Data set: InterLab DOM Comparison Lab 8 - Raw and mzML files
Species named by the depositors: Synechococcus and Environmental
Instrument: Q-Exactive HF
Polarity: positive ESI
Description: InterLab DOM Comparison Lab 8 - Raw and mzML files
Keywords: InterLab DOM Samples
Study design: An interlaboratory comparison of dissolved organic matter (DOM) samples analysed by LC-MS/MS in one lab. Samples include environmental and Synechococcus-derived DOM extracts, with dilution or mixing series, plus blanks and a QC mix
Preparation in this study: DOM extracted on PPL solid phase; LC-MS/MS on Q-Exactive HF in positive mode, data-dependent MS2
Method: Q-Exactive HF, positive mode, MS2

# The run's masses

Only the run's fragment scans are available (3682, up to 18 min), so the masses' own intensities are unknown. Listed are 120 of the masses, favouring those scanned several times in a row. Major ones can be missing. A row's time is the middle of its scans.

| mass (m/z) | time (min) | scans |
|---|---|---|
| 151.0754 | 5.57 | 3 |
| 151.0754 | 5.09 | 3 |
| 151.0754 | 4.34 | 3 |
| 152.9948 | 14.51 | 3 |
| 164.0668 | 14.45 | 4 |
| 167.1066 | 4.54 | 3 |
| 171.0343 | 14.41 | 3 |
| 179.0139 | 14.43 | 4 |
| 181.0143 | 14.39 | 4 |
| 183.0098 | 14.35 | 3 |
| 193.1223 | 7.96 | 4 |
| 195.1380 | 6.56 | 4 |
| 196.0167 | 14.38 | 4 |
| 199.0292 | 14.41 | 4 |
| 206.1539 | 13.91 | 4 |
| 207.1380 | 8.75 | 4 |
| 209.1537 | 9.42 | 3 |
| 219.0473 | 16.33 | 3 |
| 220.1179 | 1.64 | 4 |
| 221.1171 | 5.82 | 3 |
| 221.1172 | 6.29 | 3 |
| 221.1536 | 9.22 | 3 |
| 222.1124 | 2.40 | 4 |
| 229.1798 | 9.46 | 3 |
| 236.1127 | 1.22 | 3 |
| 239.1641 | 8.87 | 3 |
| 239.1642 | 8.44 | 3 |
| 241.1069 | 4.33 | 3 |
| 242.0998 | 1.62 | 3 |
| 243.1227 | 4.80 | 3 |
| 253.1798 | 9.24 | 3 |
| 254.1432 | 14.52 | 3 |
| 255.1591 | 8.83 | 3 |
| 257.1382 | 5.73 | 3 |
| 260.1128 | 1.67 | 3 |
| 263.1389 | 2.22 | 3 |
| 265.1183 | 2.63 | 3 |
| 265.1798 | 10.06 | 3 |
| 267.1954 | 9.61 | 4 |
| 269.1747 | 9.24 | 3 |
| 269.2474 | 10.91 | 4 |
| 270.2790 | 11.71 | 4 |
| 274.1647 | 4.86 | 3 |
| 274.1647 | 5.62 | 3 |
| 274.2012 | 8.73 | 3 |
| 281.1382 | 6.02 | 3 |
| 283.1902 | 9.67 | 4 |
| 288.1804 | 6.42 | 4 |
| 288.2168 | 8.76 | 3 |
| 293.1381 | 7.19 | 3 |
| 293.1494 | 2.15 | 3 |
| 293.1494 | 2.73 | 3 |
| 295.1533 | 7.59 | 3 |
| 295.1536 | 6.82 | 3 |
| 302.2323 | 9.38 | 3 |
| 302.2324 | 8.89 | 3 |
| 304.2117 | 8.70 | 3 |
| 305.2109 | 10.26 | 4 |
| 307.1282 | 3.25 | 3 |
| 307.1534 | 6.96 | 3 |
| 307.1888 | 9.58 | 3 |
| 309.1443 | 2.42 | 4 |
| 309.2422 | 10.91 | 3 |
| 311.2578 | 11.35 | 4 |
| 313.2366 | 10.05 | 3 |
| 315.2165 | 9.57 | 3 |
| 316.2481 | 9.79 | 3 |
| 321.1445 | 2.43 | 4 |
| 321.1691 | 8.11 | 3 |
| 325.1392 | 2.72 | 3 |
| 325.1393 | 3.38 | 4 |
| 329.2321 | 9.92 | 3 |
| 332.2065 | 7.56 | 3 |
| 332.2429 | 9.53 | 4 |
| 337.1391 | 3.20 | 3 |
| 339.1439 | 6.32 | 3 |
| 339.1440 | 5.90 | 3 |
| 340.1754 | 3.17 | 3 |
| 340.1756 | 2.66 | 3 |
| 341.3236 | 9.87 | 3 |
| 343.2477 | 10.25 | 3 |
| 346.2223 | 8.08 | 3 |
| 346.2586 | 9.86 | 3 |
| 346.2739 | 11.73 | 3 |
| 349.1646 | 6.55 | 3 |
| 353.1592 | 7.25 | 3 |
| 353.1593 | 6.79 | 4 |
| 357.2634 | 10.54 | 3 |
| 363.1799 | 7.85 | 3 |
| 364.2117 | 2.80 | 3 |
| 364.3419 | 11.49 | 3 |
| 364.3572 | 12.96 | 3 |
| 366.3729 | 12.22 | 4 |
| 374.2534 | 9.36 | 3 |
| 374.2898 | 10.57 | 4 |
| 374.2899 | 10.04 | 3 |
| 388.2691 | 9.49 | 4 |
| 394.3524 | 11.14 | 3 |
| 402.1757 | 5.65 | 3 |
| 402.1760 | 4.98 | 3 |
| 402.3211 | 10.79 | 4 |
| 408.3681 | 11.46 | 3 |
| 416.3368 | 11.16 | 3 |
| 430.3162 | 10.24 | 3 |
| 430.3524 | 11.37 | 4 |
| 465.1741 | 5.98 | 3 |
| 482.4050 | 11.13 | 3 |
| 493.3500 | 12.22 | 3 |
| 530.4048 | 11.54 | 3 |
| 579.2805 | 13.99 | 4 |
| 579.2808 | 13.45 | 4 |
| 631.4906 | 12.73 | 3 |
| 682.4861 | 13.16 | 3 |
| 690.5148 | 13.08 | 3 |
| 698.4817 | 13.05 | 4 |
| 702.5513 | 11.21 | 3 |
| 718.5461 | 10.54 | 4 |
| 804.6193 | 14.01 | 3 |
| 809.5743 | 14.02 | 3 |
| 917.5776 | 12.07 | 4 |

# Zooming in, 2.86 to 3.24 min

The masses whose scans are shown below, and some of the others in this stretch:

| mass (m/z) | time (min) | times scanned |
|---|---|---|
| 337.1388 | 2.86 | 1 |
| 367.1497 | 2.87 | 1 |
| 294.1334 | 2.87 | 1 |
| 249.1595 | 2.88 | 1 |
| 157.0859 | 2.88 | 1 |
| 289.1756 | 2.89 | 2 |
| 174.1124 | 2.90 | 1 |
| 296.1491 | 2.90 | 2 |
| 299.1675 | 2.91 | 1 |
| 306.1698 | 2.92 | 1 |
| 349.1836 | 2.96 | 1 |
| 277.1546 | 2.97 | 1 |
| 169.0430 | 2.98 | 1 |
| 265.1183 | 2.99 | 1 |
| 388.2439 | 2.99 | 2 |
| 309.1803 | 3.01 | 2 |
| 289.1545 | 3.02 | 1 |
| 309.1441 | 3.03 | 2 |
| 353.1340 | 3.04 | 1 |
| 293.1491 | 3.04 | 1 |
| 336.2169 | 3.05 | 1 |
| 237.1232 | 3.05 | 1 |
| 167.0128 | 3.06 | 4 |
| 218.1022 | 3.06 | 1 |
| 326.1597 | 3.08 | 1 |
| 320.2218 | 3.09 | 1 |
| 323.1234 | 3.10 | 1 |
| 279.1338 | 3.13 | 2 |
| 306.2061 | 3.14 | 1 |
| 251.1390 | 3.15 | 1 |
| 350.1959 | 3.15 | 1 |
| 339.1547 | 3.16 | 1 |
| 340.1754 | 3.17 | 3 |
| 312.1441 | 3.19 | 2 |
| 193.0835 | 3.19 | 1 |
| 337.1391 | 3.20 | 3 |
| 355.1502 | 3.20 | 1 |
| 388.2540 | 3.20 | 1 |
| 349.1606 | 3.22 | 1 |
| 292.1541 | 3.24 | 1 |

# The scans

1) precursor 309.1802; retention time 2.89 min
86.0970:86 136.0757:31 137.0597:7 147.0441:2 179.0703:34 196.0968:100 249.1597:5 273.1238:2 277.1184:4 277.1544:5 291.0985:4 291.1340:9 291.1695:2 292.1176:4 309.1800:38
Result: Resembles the [M+H]+ spectrum of Ile-Tyr (CCC(C)C(N)C(=O)NC(Cc1ccc(O)cc1)C(=O)O, m/z 295.1652); the precursor differs by +CH2. Ion C16H25N2O4+, neutral C16H24N2O4. Treat the relationship as a lead only.
Assigned peaks: 309.1800 = C16H25N2O4+ precursor; 249.1597 = C14H21N2O2+ (loss of C2H4O2); 196.0968 = C10H14NO3+; 179.0703 = C10H11O3+; 147.0441 = C9H7O2+; 137.0597 = C8H9O2+; 136.0757 = C8H10NO+; 86.0970 = C5H12N+

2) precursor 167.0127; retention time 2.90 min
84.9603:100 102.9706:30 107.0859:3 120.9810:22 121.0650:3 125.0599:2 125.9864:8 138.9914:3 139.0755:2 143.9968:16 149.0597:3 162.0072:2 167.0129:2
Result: Reads as inorganic or metal-containing ion. Estimated probability 0.80.

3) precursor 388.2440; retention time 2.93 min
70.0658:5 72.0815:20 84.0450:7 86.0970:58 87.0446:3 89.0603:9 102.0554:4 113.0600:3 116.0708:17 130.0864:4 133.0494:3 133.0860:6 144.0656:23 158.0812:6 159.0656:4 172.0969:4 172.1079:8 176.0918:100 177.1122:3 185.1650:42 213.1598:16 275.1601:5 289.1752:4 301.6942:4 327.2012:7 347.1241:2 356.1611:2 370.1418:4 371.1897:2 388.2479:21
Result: Ion C18H34N3O6+, likely [M+H]+ of C18H33N3O6; structure open. Estimated probability 0.96.
Assigned peaks: 388.2479 = C18H34N3O6+ precursor; 275.1601 = C12H23N2O5+; 213.1598 = C11H21N2O2+; 185.1650 = C10H21N2O+; 176.0918 = C7H14NO4+; 172.1079 = C7H14N3O2+; 158.0812 = C7H12NO3+; 144.0656 = C6H10NO3+; 133.0860 = C6H13O3+; 116.0708 = C5H10NO2+; 89.0603 = C4H9O2+; 86.0970 = C5H12N+; 84.0450 = C4H6NO+; 72.0815 = C4H10N+; 70.0658 = C4H8N+

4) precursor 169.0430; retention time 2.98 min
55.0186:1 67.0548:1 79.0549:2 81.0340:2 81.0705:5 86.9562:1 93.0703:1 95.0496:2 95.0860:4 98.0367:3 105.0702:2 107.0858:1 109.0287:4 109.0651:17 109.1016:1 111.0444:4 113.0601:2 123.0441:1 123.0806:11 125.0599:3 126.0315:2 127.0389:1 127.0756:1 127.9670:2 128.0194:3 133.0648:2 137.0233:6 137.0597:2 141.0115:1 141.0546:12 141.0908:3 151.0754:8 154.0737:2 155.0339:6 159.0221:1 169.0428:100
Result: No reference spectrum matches. Formula: undetermined. Low-mass fragments fit 109.0651 C7H9O+, 105.0702 C8H9+, 95.0496 C6H7O+, 93.0703 C7H9+, 81.0705 C6H9+, 81.0340 C5H5O+, 79.0549 C6H7+, 67.0548 C5H7+.

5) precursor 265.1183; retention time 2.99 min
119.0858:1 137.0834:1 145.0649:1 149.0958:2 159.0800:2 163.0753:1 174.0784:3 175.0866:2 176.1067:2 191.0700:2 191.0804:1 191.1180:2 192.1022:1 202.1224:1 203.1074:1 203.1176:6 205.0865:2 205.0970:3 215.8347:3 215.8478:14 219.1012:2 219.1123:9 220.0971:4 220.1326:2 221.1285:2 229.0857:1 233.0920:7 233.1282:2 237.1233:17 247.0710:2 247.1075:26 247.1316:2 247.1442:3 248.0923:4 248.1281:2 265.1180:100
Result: Ion C13H17N2O4+, likely [M+H]+ of C13H16N2O4; structure open. Estimated probability 0.88.
Assigned peaks: 265.1180 = C13H17N2O4+ precursor; 248.0923 = C13H14NO4+ (loss of NH3); 247.1075 = C13H15N2O3+ (loss of H2O); 237.1233 = C12H17N2O3+ (loss of CO); 233.0920 = C12H13N2O3+ (loss of CH4O); 221.1285 = C12H17N2O2+ (loss of CO2); 220.0971 = C12H14NO3+ (loss of CH3NO); 219.1123 = C12H15N2O2+ (loss of CH2O2); 205.0970 = C11H13N2O2+ (loss of C2H4O2); 205.0865 = C12H13O3+ (loss of CH4N2O); 203.1176 = C12H15N2O+ (loss of CH2O3); 192.1022 = C11H14NO2+ (loss of C2H3NO2); 191.1180 = C11H15N2O+ (loss of C2H2O3); 191.0700 = C11H11O3+ (loss of C2H6N2O); 176.1067 = C11H14NO+ (loss of C2H3NO3); 175.0866 = C10H11N2O+ (loss of C3H6O3); 174.0784 = C10H10N2O+•; 163.0753 = C10H11O2+; 159.0800 = C11H11O+; 149.0958 = C10H13O+; 145.0649 = C10H9O+; 119.0858 = C9H11+

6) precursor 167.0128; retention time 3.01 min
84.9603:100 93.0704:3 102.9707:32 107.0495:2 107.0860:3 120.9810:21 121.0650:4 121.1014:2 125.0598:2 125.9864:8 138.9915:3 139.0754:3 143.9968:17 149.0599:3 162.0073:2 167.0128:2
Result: Reads as inorganic or metal-containing ion. Estimated probability 0.80.

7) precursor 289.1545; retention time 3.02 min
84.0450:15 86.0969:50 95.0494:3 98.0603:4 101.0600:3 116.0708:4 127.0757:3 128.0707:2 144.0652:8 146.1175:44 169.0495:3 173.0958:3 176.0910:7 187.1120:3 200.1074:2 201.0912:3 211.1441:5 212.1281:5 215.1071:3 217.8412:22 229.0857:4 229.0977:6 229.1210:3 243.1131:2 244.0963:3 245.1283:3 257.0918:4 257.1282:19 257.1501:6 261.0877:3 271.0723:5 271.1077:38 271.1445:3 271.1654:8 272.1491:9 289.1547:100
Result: Ion C16H21N2O3+, likely [M+H]+ of C16H20N2O3; structure open. Estimated probability 0.74.
Assigned peaks: 289.1547 = C16H21N2O3+ precursor; 271.1445 = C16H19N2O2+ (loss of H2O); 257.1282 = C15H17N2O2+ (loss of CH4O); 245.1283 = C14H17N2O2+ (loss of C2H4O); 243.1131 = C14H15N2O2+ (loss of C2H6O); 229.0977 = C13H13N2O2+ (loss of C3H8O); 229.0857 = C14H13O3+ (loss of C2H8N2); 215.1071 = C14H15O2+ (loss of C2H6N2O); 212.1281 = C11H18NO3+ (loss of C5H3N); 201.0912 = C13H13O2+ (loss of C3H8N2O); 200.1074 = C13H14NO+ (loss of C3H7NO2); 187.1120 = C13H15O+; 173.0958 = C12H13O+; 146.1175 = C7H16NO2+; 144.0652 = C6H10NO3+; 128.0707 = C6H10NO2+; 127.0757 = C7H11O2+; 116.0708 = C5H10NO2+; 101.0600 = C5H9O2+; 98.0603 = C5H8NO+; 95.0494 = C6H7O+; 86.0969 = C5H12N+; 84.0450 = C4H6NO+

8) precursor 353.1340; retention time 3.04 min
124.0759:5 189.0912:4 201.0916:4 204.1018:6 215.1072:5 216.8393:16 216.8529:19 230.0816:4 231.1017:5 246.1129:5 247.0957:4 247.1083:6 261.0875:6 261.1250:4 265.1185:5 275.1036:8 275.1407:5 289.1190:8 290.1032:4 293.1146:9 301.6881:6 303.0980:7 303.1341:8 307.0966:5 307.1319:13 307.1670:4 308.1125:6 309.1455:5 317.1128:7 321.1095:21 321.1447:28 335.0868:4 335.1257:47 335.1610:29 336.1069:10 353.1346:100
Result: Ion formula probably C16H21N2O7+. A better scan would help confirm this.

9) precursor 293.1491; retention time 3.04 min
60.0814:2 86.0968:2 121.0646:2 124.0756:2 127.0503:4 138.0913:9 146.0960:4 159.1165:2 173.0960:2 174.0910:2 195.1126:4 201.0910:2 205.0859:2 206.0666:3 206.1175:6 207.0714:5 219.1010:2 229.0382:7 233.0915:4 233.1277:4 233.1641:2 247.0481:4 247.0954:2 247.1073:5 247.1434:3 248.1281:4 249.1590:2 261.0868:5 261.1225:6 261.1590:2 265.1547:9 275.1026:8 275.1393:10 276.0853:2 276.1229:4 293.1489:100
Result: Ion formula probably C15H21N2O4+. Estimated probability 0.81.
Assigned peaks: 293.1489 = C15H21N2O4+ precursor; 276.1229 = C15H18NO4+ (loss of NH3); 275.1393 = C15H19N2O3+ (loss of H2O); 265.1547 = C14H21N2O3+ (loss of CO); 248.1281 = C14H18NO3+ (loss of CH3NO); 247.1073 = C13H15N2O3+ (loss of C2H6O); 206.1175 = C12H16NO2+ (loss of C3H5NO2); 205.0859 = C12H13O3+ (loss of C3H8N2O); 201.0910 = C13H13O2+ (loss of C2H8N2O2); 195.1126 = C10H15N2O2+ (loss of C5H6O2); 174.0910 = C11H12NO+; 173.0960 = C12H13O+; 159.1165 = C12H15+; 146.0960 = C10H12N+; 138.0913 = C8H12NO+; 127.0503 = C5H7N2O2+; 124.0756 = C7H10NO+; 121.0646 = C8H9O+; 86.0968 = C5H12N+; 60.0814 = C3H10N+

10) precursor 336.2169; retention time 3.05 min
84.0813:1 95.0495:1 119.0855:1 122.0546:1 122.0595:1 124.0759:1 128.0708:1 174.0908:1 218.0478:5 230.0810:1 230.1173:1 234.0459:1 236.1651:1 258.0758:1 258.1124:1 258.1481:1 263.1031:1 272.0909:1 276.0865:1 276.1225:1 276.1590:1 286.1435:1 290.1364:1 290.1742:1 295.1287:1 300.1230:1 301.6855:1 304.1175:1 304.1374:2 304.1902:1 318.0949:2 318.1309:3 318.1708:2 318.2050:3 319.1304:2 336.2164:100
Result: Ion formula probably C19H30NO4+.

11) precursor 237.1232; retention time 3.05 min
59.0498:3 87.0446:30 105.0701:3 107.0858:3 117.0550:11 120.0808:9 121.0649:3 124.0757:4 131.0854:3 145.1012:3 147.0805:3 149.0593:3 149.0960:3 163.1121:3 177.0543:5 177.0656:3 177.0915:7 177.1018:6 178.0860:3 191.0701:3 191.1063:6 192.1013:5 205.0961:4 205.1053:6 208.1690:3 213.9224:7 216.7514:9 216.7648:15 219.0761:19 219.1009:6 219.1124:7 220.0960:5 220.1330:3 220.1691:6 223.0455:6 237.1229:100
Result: Composition C12H17N2O3+; not identified further. A better scan would help confirm this.

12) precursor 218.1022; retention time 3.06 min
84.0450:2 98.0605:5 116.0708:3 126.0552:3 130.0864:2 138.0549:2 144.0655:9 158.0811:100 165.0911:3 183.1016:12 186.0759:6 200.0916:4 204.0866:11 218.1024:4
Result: Composition C9H16NO5+; not identified further. Estimated probability 1.00.
Assigned peaks: 218.1024 = C9H16NO5+ precursor; 204.0866 = C8H14NO5+ (loss of CH2); 200.0916 = C9H14NO4+ (loss of H2O); 186.0759 = C8H12NO4+ (loss of CH4O); 158.0811 = C7H12NO3+ (loss of C2H4O2); 144.0655 = C6H10NO3+ (loss of C3H6O2); 98.0605 = C5H8NO+

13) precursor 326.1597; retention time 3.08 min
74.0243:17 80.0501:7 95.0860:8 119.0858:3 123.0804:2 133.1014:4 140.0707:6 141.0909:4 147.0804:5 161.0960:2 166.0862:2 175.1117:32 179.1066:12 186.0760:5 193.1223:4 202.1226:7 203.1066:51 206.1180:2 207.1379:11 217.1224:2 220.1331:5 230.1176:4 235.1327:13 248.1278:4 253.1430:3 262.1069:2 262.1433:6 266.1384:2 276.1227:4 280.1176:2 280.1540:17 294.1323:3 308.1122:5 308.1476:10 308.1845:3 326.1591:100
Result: Ion C16H24NO6+, likely [M+H]+ of C16H23NO6; structure open. Estimated probability 0.94.
Assigned peaks: 326.1591 = C16H24NO6+ precursor; 280.1540 = C15H22NO4+ (loss of CH2O2); 280.1176 = C14H18NO5+ (loss of C2H6O); 276.1227 = C15H18NO4+; 253.1430 = C14H21O4+ (loss of C2H3NO2); 248.1278 = C14H18NO3+ (loss of C2H6O3); 235.1327 = C14H19O3+ (loss of C2H5NO3); 230.1176 = C14H16NO2+; 220.1331 = C13H18NO2+; 217.1224 = C14H17O2+; 207.1379 = C13H19O2+; 206.1180 = C12H16NO2+; 203.1066 = C13H15O2+; 202.1226 = C13H16NO+; 193.1223 = C12H17O2+; 186.0760 = C8H12NO4+; 179.1066 = C11H15O2+; 175.1117 = C12H15O+; 161.0960 = C11H13O+; 147.0804 = C10H11O+; 141.0909 = C8H13O2+; 140.0707 = C7H10NO2+; 133.1014 = C10H13+; 119.0858 = C9H11+; 95.0860 = C7H11+; 80.0501 = C5H6N+; 74.0243 = C2H4NO2+

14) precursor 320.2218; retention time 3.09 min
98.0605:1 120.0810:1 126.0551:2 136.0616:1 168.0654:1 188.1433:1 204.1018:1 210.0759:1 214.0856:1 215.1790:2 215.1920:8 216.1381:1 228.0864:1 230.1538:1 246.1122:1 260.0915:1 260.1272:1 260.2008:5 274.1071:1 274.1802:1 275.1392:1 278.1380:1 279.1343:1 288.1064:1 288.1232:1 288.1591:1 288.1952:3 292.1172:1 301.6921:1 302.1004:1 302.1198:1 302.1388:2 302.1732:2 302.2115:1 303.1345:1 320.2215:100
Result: Ion formula probably C19H30NO3+.

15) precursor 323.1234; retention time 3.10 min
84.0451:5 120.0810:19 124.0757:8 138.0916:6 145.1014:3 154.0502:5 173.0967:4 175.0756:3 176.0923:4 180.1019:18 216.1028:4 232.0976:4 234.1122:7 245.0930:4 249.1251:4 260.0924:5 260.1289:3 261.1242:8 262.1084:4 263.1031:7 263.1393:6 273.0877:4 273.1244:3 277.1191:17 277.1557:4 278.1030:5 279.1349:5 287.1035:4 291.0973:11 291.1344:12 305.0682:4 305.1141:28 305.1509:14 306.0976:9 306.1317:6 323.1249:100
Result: Composition C15H19N2O6+; not identified further. Estimated probability 0.99.
Assigned peaks: 323.1249 = C15H19N2O6+ precursor; 306.0976 = C15H16NO6+ (loss of NH3); 305.1141 = C15H17N2O5+ (loss of H2O); 291.0973 = C14H15N2O5+ (loss of CH4O); 287.1035 = C15H15N2O4+ (loss of 2 H2O); 279.1349 = C14H19N2O4+ (loss of CO2); 278.1030 = C14H16NO5+ (loss of CH3NO); 277.1191 = C14H17N2O4+ (loss of CH2O2); 273.0877 = C14H13N2O4+; 263.1031 = C13H15N2O4+ (loss of C2H4O2); 262.1084 = C14H16NO4+ (loss of CH3NO2); 261.1242 = C14H17N2O3+ (loss of CH2O3); 260.0924 = C14H14NO4+ (loss of CH5NO2); 245.0930 = C13H13N2O3+ (loss of C2H6O3); 234.1122 = C13H16NO3+ (loss of C2H3NO3); 232.0976 = C13H14NO3+ (loss of C2H5NO3); 216.1028 = C13H14NO2+; 180.1019 = C10H14NO2+; 176.0923 = C7H14NO4+; 175.0756 = C11H11O2+; 173.0967 = C12H13O+; 154.0502 = C7H8NO3+; 145.1014 = C11H13+; 138.0916 = C8H12NO+; 124.0757 = C7H10NO+; 120.0810 = C8H10N+; 84.0451 = C4H6NO+

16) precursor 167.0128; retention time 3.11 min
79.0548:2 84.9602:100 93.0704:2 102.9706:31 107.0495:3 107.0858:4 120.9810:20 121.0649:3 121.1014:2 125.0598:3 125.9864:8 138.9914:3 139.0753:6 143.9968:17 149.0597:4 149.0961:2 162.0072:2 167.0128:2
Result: Reads as inorganic or metal-containing ion. Estimated probability 0.80.

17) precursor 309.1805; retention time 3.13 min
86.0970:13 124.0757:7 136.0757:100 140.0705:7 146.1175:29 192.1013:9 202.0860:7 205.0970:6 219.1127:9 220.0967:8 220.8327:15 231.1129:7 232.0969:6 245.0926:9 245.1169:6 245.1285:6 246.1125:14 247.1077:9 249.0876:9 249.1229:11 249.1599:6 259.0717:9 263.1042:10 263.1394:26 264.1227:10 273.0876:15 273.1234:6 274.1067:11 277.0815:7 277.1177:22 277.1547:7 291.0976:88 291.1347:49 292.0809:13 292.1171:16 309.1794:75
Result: Ion C16H25N2O4+, likely [M+H]+ of C16H24N2O4; structure open.

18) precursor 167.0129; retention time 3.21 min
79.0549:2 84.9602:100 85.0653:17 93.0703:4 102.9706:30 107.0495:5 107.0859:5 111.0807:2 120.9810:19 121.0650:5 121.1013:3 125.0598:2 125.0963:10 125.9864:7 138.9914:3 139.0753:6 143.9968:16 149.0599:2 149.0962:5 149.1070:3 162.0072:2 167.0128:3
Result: Reads as inorganic or metal-containing ion. Estimated probability 0.80.

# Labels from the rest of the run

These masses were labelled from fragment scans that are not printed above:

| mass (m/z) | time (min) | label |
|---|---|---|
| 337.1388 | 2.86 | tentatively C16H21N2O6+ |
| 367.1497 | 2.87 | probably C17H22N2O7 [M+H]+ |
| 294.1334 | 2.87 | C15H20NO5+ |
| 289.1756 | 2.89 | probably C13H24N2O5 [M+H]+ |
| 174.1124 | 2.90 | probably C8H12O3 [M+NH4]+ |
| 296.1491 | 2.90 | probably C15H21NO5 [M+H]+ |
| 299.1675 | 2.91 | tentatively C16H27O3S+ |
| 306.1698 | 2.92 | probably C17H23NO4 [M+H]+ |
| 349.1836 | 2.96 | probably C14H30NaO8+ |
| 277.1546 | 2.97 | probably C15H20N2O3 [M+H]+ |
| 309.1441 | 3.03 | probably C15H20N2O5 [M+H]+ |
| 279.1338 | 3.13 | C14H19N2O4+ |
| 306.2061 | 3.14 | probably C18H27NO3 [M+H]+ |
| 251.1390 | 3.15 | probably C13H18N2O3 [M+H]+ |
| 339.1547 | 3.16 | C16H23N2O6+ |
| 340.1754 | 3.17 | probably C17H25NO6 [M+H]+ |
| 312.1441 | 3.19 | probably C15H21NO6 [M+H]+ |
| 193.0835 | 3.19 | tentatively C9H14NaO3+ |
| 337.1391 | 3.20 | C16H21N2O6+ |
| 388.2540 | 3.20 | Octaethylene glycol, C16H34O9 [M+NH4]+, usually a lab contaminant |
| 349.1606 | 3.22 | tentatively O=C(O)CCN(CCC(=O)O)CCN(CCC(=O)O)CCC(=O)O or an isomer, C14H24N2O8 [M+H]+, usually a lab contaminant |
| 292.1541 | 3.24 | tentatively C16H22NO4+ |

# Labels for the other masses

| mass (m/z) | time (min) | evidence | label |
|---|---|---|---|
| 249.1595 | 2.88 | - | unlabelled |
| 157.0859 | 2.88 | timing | probably [M+H]+ of the molecule that gives 174.1124 (C8H12O3) |
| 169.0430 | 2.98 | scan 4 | unlabelled |
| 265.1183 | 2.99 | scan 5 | probably C13H16N2O4 [M+H]+ |
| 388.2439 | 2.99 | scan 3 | probably C18H33N3O6 [M+H]+ |
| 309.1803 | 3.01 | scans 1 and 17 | probably C16H24N2O4 [M+H]+ |
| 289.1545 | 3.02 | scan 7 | probably C16H20N2O3 [M+H]+ |
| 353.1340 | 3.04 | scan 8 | tentatively C16H21N2O7+ |
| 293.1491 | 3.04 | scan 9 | tentatively C15H21N2O4+ |
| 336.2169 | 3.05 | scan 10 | tentatively C19H30NO4+ |
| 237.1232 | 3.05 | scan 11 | probably C12H17N2O3+ |
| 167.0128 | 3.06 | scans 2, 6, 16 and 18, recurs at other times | probably an inorganic or metal-containing ion (perhaps background, or a peak's tail) |
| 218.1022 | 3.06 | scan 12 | C9H16NO5+ |
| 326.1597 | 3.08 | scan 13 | probably C16H23NO6 [M+H]+ |
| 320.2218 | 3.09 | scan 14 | tentatively C19H30NO3+ |
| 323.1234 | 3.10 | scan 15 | C15H19N2O6+ |
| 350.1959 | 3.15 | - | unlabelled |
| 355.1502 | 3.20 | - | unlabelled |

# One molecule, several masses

- At 2.90 min, 2 masses probably come from one molecule, C8H12O3: 174.1124 [M+NH4]+ and 157.0859 [M+H]+.